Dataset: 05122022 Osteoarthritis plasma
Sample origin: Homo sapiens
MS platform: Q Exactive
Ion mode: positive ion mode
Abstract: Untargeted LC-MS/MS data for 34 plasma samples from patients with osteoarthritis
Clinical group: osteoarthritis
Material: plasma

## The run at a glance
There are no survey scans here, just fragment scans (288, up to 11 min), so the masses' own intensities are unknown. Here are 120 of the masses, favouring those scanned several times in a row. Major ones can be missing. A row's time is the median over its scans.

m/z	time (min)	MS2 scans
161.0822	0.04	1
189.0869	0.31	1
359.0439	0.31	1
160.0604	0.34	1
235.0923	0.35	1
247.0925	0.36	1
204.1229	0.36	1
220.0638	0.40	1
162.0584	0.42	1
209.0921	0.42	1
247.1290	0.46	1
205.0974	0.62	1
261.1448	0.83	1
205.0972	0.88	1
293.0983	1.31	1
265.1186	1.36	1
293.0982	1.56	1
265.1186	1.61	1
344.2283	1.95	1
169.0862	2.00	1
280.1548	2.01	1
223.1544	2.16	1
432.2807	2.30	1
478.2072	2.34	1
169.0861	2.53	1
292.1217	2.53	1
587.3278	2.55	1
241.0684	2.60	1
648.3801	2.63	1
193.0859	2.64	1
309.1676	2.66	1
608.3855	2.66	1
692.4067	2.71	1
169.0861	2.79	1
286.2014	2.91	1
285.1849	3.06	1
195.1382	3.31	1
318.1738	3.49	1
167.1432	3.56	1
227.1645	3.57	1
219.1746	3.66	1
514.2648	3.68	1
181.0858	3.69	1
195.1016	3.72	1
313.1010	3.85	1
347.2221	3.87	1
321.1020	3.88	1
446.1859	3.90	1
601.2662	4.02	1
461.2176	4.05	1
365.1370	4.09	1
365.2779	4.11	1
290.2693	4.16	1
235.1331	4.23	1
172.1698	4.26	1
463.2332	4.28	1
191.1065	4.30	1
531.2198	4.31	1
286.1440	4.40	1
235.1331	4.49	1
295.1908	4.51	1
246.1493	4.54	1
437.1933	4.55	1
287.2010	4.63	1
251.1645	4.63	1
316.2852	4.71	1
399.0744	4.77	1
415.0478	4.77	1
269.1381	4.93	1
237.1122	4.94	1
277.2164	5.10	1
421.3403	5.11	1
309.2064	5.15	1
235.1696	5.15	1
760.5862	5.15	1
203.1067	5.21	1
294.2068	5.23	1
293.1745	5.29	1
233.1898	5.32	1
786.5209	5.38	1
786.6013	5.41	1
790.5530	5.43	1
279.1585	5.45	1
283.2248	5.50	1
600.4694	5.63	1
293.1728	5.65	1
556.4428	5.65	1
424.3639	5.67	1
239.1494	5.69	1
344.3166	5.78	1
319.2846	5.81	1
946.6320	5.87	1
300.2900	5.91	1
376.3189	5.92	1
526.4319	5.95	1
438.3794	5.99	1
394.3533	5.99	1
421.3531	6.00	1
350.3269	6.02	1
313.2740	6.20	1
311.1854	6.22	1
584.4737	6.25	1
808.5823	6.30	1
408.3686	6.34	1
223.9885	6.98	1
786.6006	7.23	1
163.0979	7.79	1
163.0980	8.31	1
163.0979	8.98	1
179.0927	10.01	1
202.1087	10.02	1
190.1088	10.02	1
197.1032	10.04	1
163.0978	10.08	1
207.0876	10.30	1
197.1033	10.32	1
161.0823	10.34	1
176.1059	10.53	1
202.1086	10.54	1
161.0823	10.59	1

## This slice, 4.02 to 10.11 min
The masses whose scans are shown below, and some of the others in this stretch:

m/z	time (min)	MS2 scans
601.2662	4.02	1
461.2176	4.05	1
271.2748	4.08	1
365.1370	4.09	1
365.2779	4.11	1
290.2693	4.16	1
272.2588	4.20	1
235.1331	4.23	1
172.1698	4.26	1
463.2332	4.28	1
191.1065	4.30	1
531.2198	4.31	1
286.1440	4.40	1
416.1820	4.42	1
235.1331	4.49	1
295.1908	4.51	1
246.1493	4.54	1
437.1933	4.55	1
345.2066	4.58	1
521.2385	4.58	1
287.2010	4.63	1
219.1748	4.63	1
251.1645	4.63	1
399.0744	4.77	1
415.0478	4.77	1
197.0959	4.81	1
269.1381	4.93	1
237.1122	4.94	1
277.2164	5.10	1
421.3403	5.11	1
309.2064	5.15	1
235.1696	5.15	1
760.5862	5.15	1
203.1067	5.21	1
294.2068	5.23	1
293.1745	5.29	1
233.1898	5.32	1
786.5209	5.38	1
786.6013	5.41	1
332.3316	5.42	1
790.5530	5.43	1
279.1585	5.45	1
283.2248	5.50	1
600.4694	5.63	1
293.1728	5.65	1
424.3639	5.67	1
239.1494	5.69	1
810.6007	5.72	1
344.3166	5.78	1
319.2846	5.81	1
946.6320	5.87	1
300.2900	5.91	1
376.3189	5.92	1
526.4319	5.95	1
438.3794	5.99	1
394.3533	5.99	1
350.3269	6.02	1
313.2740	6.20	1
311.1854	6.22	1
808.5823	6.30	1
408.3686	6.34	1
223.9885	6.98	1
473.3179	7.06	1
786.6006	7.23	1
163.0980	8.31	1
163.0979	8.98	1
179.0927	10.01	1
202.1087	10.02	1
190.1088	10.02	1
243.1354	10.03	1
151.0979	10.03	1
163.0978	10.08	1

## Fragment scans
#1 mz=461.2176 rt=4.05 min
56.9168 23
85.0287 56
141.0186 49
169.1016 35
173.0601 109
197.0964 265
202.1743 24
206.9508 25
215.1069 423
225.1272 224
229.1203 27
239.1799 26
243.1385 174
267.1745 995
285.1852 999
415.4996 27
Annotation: Ion C25H33O8+, likely [M+H]+ of C25H32O8; structure open.
Peak formulas, by exact mass:
m/z 85.0287 C4H5O2+
m/z 141.0186 C6H5O4+
m/z 173.0601 C11H9O2+
m/z 197.0964 C14H13O+
m/z 215.1069 C14H15O2+
m/z 225.1272 C16H17O+
m/z 243.1385 C16H19O2+
m/z 267.1745 C19H23O+
m/z 285.1852 C19H25O2+

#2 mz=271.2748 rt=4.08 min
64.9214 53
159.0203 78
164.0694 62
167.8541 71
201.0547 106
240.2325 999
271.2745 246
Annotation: Ion formula probably C16H35N2O+.
Candidates for C16H34N2O [M+H]+, with the chance of each:
N-[3-(methylamino)propyl]dodecanamide, CCCCCCCCCCCC(=O)NCCCNC (0.22)
not listed (0.78)
Peak formulas, by exact mass:
m/z 240.2325 C15H30NO+ (CH5N lost)
m/z 271.2745 precursor

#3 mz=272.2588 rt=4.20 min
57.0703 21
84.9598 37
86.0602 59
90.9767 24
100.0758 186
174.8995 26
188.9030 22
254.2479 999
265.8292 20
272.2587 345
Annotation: Ion C16H34NO2+, likely [M+H]+ of C16H33NO2; structure open.
Candidates for C16H33NO2 [M+H]+, with the chance of each:
CCCCCCCCCCCCN1CCOC(O)C1 (in silico) (0.11)
not listed (0.89)
Peak formulas, by exact mass:
m/z 86.0602 C4H8NO+
m/z 100.0758 C5H10NO+
m/z 254.2479 C16H32NO+ (H2O lost)
m/z 272.2587 precursor

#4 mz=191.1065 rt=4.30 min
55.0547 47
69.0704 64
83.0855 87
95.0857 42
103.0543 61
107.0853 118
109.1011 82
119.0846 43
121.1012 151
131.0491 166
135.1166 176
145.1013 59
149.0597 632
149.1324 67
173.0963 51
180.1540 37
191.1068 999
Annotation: Ion formula probably C12H15O2+.
Peak formulas, by exact mass:
m/z 55.0547 C4H7+
m/z 69.0704 C5H9+
m/z 83.0855 C6H11+
m/z 95.0857 C7H11+ (C5H4O2 lost)
m/z 103.0543 C8H7+ (C4H8O2 lost)
m/z 107.0853 C8H11+ (C4H4O2 lost)
m/z 109.1011 C8H13+ (C4H2O2 lost)
m/z 121.1012 C9H13+ (C3H2O2 lost)
m/z 131.0491 C9H7O+ (C3H8O lost)
m/z 135.1166 C10H15+ (C2O2 lost)
m/z 145.1013 C11H13+ (CH2O2 lost)
m/z 149.0597 C9H9O2+ (C3H6 lost)
m/z 173.0963 C12H13O+ (H2O lost)
m/z 191.1068 precursor

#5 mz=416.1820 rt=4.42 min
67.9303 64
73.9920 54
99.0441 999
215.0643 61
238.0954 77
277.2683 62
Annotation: Ion formula probably C21H26N3O6+.
Peak formulas, by exact mass:
m/z 99.0441 C5H7O2+

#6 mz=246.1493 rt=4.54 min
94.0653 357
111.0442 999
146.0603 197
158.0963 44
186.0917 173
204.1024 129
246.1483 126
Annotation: Ion C15H20NO2+, likely [M+H]+ of C15H19NO2; structure open.
Peak formulas, by exact mass:
m/z 94.0653 C6H8N+
m/z 111.0442 C6H7O2+
m/z 146.0603 C9H8NO+
m/z 158.0963 C11H12N+ (C4H8O2 lost)
m/z 186.0917 C12H12NO+ (C3H8O lost)
m/z 204.1024 C12H14NO2+ (C3H6 lost)
m/z 246.1483 precursor

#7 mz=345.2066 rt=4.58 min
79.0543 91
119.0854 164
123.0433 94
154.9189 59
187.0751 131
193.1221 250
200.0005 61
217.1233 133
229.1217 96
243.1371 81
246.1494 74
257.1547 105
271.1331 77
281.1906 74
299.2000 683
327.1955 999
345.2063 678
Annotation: Level 3: C21H28O4 | [M+H]+ | 11-Nor-9-carboxy-.DELTA.9-THC or isomer | C(C)CCCc1cc(O)c2c(c1)OC(C)(C)C1CCC(C(=O)O)=CC21.
Peak formulas, by exact mass:
m/z 119.0854 C9H11+
m/z 123.0433 C7H7O2+
m/z 187.0751 C12H11O2+
m/z 193.1221 C12H17O2+
m/z 217.1233 C14H17O2+
m/z 229.1217 C15H17O2+
m/z 257.1547 C17H21O2+ (C4H8O2 lost)
m/z 299.2000 C20H27O2+ (CH2O2 lost)
m/z 327.1955 C21H27O3+ (H2O lost)
m/z 345.2063 precursor

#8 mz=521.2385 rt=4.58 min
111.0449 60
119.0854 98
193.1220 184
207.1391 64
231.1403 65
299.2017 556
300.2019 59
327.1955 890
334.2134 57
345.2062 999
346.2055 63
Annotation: [M+H]+ of C27H36O10; a weak lead is CCCCCc1cc(O)c2c(c1)OC(C)(C)C1CCC(C(=O)OC3OC(C(=O)O)C(O)C(O)C3O)=CC21 or something close to it.
Candidates for C27H36O10 [M+H]+, with the chance of each:
CCCCCc1cc(O)c2c(c1)OC(C)(C)C1CCC(C(=O)OC3OC(C(=O)O)C(O)C(O)C3O)=CC21 (0.42)
CCCCCc1cc(OC2OC(C(=O)O)C(O)C(O)C2O)c2c(c1)OC(C)(C)C1CCC(C(=O)O)=CC21 (0.05)
not listed (0.53)
Peak formulas, by exact mass:
m/z 111.0449 C6H7O2+
m/z 119.0854 C9H11+
m/z 193.1220 C12H17O2+
m/z 299.2017 C20H27O2+
m/z 327.1955 C21H27O3+
m/z 345.2062 C21H29O4+

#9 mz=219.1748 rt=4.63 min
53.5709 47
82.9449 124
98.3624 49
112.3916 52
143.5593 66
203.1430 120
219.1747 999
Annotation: The ion is C15H23O+. A better scan would help confirm this.

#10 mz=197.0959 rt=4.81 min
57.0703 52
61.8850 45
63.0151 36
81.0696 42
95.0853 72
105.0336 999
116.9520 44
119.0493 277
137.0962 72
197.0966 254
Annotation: Ion C14H13O+, likely [M+H]+ of C14H12O; structure open.
Peak formulas, by exact mass:
m/z 81.0696 C6H9+
m/z 105.0336 C7H5O+ (C7H8 lost)
m/z 119.0493 C8H7O+ (C6H6 lost)
m/z 197.0966 precursor

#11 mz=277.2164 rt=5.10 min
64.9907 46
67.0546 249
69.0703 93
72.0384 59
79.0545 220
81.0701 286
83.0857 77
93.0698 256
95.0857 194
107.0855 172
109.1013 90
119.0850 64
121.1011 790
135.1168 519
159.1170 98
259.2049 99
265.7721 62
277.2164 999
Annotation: The ion is C18H29O2+. Class: Fatty Acyls.
Peak formulas, by exact mass:
m/z 67.0546 C5H7+
m/z 69.0703 C5H9+
m/z 79.0545 C6H7+
m/z 81.0701 C6H9+
m/z 83.0857 C6H11+
m/z 93.0698 C7H9+
m/z 95.0857 C7H11+
m/z 107.0855 C8H11+
m/z 109.1013 C8H13+
m/z 119.0850 C9H11+
m/z 121.1011 C9H13+
m/z 135.1168 C10H15+
m/z 159.1170 C12H15+
m/z 259.2049 C18H27O+ (H2O lost)
m/z 277.2164 precursor

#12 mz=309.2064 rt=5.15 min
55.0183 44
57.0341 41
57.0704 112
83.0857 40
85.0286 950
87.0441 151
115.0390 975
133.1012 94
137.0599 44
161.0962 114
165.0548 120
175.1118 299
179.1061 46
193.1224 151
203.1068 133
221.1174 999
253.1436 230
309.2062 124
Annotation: Ion C18H29O4+, likely [M+H]+ of C18H28O4; structure open.
Peak formulas, by exact mass:
m/z 55.0183 C3H3O+
m/z 57.0341 C3H5O+
m/z 57.0704 C4H9+
m/z 83.0857 C6H11+
m/z 85.0286 C4H5O2+
m/z 87.0441 C4H7O2+
m/z 115.0390 C5H7O3+
m/z 133.1012 C10H13+
m/z 137.0599 C8H9O2+
m/z 161.0962 C11H13O+
m/z 165.0548 C9H9O3+
m/z 175.1118 C12H15O+
m/z 179.1061 C11H15O2+
m/z 193.1224 C12H17O2+
m/z 221.1174 C13H17O3+ (C5H12O lost)
m/z 253.1436 C14H21O4+ (C4H8 lost)
m/z 309.2062 precursor

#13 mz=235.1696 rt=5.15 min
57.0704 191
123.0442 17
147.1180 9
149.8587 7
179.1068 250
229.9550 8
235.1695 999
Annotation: The ion is C15H23O2+. May be an in-source fragment.
Peak formulas, by exact mass:
m/z 57.0704 C4H9+
m/z 123.0442 C7H7O2+
m/z 179.1068 C11H15O2+ (C4H8 lost)
m/z 235.1695 precursor

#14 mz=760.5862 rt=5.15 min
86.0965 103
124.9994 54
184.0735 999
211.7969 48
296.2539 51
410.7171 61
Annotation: phosphatidylcholine; PC 34:1; C42H82NO8P; [M+H]+. Only the total of carbons and double bonds is known.
Peak formulas, by exact mass:
m/z 86.0965 C5H12N+
m/z 124.9994 C2H6O4P+
m/z 184.0735 C5H15NO4P+

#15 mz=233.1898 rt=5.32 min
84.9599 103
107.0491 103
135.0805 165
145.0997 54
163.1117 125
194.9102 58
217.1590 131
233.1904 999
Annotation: The ion is C16H25O+.
Candidates for C16H24O [M+H]+, with the chance of each:
3-ethyl-5,5,8,8-tetramethyl-6,7-dihydronaphthalen-2-ol, CCc1cc2c(cc1O)C(C)(C)CCC2(C)C (0.07)
3-ethyl-5,5,8,8-tetramethyl-6,7-dihydronaphthalen-1-ol, CCc1cc(O)c2c(c1)C(C)(C)CCC2(C)C (0.04)
6-ethoxy-1,1,4,4-tetramethyl-2,3-dihydronaphthalene, CCOc1ccc2c(c1)C(C)(C)CCC2(C)C (0.03)
not listed (0.86)
Peak formulas, by exact mass:
m/z 107.0491 C7H7O+
m/z 135.0805 C9H11O+ (C7H14 lost)
m/z 163.1117 C11H15O+ (C5H10 lost)
m/z 217.1590 C15H21O+ (CH4 lost)
m/z 233.1904 precursor

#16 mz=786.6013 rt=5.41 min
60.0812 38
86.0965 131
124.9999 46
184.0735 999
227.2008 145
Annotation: PC 36:2, C44H84NO8P, [M+H]+; phosphatidylcholine by its class-specific fragments. Sum composition; the individual chains are not resolved.
Peak formulas, by exact mass:
m/z 86.0965 C5H12N+
m/z 124.9999 C2H6O4P+
m/z 184.0735 C5H15NO4P+
m/z 227.2008 C14H27O2+

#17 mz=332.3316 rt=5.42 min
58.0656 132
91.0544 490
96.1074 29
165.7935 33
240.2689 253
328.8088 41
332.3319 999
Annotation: The ion is C23H42N+. Class: Benzene and substituted derivatives.
Peak formulas, by exact mass:
m/z 58.0656 C3H8N+
m/z 91.0544 C7H7+
m/z 240.2689 C16H34N+ (C7H8 lost)
m/z 332.3319 precursor

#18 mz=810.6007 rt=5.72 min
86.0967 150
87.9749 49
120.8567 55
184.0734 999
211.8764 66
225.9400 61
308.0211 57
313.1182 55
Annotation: Fragments are those of a phosphatidylcholine. Mass fits PC 38:4, C46H84NO8P, as [M+H]+.
Peak formulas, by exact mass:
m/z 86.0967 C5H12N+
m/z 184.0734 C5H15NO4P+

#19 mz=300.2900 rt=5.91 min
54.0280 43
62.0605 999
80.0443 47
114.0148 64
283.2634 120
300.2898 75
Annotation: Fragments are those of a N-acylethanolamine. Mass fits NAE 16:0, C18H37NO2, as [M+H]+.
Peak formulas, by exact mass:
m/z 62.0605 C2H8NO+
m/z 283.2634 C18H35O2+ (NH3 lost)
m/z 300.2898 precursor

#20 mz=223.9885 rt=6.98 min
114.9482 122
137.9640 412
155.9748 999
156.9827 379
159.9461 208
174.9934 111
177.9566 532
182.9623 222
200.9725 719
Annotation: Reads as inorganic or metal-containing ion.

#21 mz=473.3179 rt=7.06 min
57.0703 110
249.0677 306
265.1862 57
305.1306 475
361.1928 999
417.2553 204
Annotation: Ion C29H46O3P+, likely [M+H]+ of C29H45O3P; structure open. Class: Benzene and substituted derivatives.
Candidates for C29H45O3P [M+H]+, with the chance of each:
CC(C)(C)c1ccc(OP(C)(=O)Oc2ccc(C(C)(C)C)cc2C(C)(C)C)c(C(C)(C)C)c1 (0.25)
bis(2,4-ditert-butylphenyl) methyl phosphite, COP(Oc1ccc(C(C)(C)C)cc1C(C)(C)C)Oc1ccc(C(C)(C)C)cc1C(C)(C)C (0.14)
Cc1cc(C(C)(C)C)c(OP(O)Oc2ccc(C(C)(C)C)cc2C(C)(C)C)c(C(C)(C)C)c1 (0.11)
not listed (0.50)
Peak formulas, by exact mass:
m/z 57.0703 C4H9+
m/z 249.0677 C13H14O3P+
m/z 305.1306 C17H22O3P+
m/z 361.1928 C21H30O3P+
m/z 417.2553 C25H38O3P+ (C4H8 lost)

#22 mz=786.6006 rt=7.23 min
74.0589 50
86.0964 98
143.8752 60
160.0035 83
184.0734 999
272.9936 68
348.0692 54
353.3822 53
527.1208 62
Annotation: Fragments are those of a phosphatidylcholine. Mass fits PC 36:2, C44H84NO8P, as [M+H]+.
Peak formulas, by exact mass:
m/z 86.0964 C5H12N+
m/z 184.0734 C5H15NO4P+

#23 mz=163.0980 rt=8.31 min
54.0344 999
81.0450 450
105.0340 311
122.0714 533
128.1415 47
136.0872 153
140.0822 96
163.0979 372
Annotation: The ion is C8H11N4+.
Peak formulas, by exact mass:
m/z 54.0344 C3H4N+
m/z 81.0450 C4H5N2+ (C4H6N2 lost)
m/z 122.0714 C6H8N3+ (C2H3N lost)
m/z 136.0872 C7H10N3+ (HCN lost)
m/z 163.0979 precursor

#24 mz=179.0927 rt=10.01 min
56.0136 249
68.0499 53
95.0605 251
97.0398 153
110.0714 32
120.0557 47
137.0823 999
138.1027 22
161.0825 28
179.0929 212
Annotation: The ion is C8H11N4O+.
Peak formulas, by exact mass:
m/z 56.0136 C2H2NO+
m/z 68.0499 C4H6N+
m/z 95.0605 C5H7N2+ (C3H4N2O lost)
m/z 97.0398 C4H5N2O+ (C4H6N2 lost)
m/z 120.0557 C6H6N3+ (C2H5NO lost)
m/z 137.0823 C6H9N4+ (C2H2O lost)
m/z 179.0929 precursor

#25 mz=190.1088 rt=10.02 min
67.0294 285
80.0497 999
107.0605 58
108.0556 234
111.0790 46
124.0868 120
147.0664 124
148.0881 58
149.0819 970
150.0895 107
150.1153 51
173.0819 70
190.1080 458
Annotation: The ion is C9H12N5+.
Peak formulas, by exact mass:
m/z 67.0294 C3H3N2+
m/z 80.0497 C5H6N+
m/z 107.0605 C6H7N2+ (C3H5N3 lost)
m/z 108.0556 C5H6N3+ (C4H6N2 lost)
m/z 124.0868 C6H10N3+ (C3H2N2 lost)
m/z 147.0664 C7H7N4+ (C2H5N lost)
m/z 149.0819 C7H9N4+ (C2H3N lost)
m/z 150.0895 C7H10N4+•
m/z 173.0819 C9H9N4+ (NH3 lost)
m/z 190.1080 precursor

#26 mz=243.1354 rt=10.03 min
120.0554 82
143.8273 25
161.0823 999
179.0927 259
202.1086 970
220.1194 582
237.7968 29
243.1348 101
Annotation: The ion is C12H15N6+. Another ion of the same compound would help confirm this.
Peak formulas, by exact mass:
m/z 120.0554 C6H6N3+
m/z 161.0823 C8H9N4+ (C4H6N2 lost)
m/z 202.1086 C10H12N5+ (C2H3N lost)
m/z 243.1348 precursor

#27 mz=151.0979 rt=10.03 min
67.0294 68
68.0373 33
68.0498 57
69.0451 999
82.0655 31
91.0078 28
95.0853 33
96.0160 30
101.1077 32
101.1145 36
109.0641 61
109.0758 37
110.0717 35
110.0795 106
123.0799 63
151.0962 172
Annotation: The ion is C7H11N4+.
Peak formulas, by exact mass:
m/z 67.0294 C3H3N2+ (C4H8N2 lost)
m/z 68.0498 C4H6N+ (C3H5N3 lost)
m/z 69.0451 C3H5N2+ (C4H6N2 lost)
m/z 151.0962 precursor

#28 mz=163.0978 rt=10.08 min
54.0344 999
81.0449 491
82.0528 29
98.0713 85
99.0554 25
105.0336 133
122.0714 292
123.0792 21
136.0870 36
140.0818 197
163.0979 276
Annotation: Ion C8H11N4+, likely [M+H]+ of C8H10N4; structure open.
Peak formulas, by exact mass:
m/z 54.0344 C3H4N+
m/z 81.0449 C4H5N2+ (C4H6N2 lost)
m/z 98.0713 C4H8N3+ (C4H3N lost)
m/z 122.0714 C6H8N3+ (C2H3N lost)
m/z 163.0979 precursor

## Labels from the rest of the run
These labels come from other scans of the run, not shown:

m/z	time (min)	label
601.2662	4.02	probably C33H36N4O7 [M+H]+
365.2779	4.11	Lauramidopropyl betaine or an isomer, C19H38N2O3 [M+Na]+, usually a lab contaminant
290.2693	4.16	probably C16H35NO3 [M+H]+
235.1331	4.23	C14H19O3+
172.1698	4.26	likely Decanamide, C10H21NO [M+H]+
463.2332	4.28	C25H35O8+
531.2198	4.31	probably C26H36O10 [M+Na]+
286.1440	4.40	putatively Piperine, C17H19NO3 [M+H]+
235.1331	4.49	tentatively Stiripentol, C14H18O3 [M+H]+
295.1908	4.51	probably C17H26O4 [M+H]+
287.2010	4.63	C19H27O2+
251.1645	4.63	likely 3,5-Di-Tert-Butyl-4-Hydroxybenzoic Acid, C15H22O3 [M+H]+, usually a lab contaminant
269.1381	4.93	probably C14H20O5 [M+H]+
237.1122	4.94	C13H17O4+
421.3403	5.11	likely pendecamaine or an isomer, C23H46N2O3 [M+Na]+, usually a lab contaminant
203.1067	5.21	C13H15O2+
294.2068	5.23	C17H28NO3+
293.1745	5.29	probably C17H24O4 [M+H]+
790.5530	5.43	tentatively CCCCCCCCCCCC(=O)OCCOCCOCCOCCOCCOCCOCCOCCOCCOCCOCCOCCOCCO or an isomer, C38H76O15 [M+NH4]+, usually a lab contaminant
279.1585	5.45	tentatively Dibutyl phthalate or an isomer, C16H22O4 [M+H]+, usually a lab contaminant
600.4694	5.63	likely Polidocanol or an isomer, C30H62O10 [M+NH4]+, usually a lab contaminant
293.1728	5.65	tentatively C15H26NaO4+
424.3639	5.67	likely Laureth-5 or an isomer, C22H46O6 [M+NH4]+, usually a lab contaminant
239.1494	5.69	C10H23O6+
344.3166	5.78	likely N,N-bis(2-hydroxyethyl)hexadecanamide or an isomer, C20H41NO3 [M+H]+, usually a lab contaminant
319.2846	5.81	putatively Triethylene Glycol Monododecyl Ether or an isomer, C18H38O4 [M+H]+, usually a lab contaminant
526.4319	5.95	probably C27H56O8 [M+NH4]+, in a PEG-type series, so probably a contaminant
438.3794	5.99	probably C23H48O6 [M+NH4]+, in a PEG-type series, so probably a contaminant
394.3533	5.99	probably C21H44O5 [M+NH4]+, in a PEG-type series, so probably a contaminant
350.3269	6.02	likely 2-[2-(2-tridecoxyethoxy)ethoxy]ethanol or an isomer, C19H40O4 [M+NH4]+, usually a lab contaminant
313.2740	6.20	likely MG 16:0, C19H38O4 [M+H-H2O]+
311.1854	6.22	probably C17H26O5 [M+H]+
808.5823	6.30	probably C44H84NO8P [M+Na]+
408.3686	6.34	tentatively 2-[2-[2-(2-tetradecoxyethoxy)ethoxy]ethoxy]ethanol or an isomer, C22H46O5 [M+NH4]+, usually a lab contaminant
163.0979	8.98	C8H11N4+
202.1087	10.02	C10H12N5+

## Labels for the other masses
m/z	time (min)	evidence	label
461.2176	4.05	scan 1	probably C25H32O8 [M+H]+
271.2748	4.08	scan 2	tentatively C16H35N2O+
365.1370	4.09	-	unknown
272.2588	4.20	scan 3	probably C16H33NO2 [M+H]+
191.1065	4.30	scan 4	tentatively C12H15O2+
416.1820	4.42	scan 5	tentatively C21H26N3O6+
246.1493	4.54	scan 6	probably C15H19NO2 [M+H]+
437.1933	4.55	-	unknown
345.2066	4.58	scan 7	tentatively 11-Nor-9-carboxy-.DELTA.9-THC or an isomer, C21H28O4 [M+H]+
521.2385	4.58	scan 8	tentatively CCCCCc1cc(O)c2c(c1)OC(C)(C)C1CCC(C(=O)OC3OC(C(=O)O)C(O)C(O)C3O)=CC21 or an isomer, C27H36O10 [M+H]+
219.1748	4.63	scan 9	probably C15H23O+
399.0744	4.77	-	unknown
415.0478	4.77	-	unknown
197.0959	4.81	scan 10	probably C14H12O [M+H]+
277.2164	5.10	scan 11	C18H29O2+
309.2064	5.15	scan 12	probably C18H28O4 [M+H]+
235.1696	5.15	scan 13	C15H23O2+
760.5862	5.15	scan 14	PC 34:1, C42H82NO8P [M+H]+
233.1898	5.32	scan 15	C16H25O+
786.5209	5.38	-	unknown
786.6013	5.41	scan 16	PC 36:2, C44H84NO8P [M+H]+
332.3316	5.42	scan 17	C23H42N+
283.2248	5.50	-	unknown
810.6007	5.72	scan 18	PC 38:4, C46H84NO8P [M+H]+
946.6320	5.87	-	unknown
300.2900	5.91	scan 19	NAE 16:0, C18H37NO2 [M+H]+
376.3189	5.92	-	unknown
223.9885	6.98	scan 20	probably an inorganic or metal-containing ion
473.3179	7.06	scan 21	probably C29H45O3P [M+H]+
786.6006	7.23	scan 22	PC 36:2, C44H84NO8P [M+H]+
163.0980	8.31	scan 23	C8H11N4+
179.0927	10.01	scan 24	C8H11N4O+
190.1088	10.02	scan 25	C9H12N5+
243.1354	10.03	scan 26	probably C12H15N6+
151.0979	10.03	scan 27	C7H11N4+
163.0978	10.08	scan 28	probably C8H10N4 [M+H]+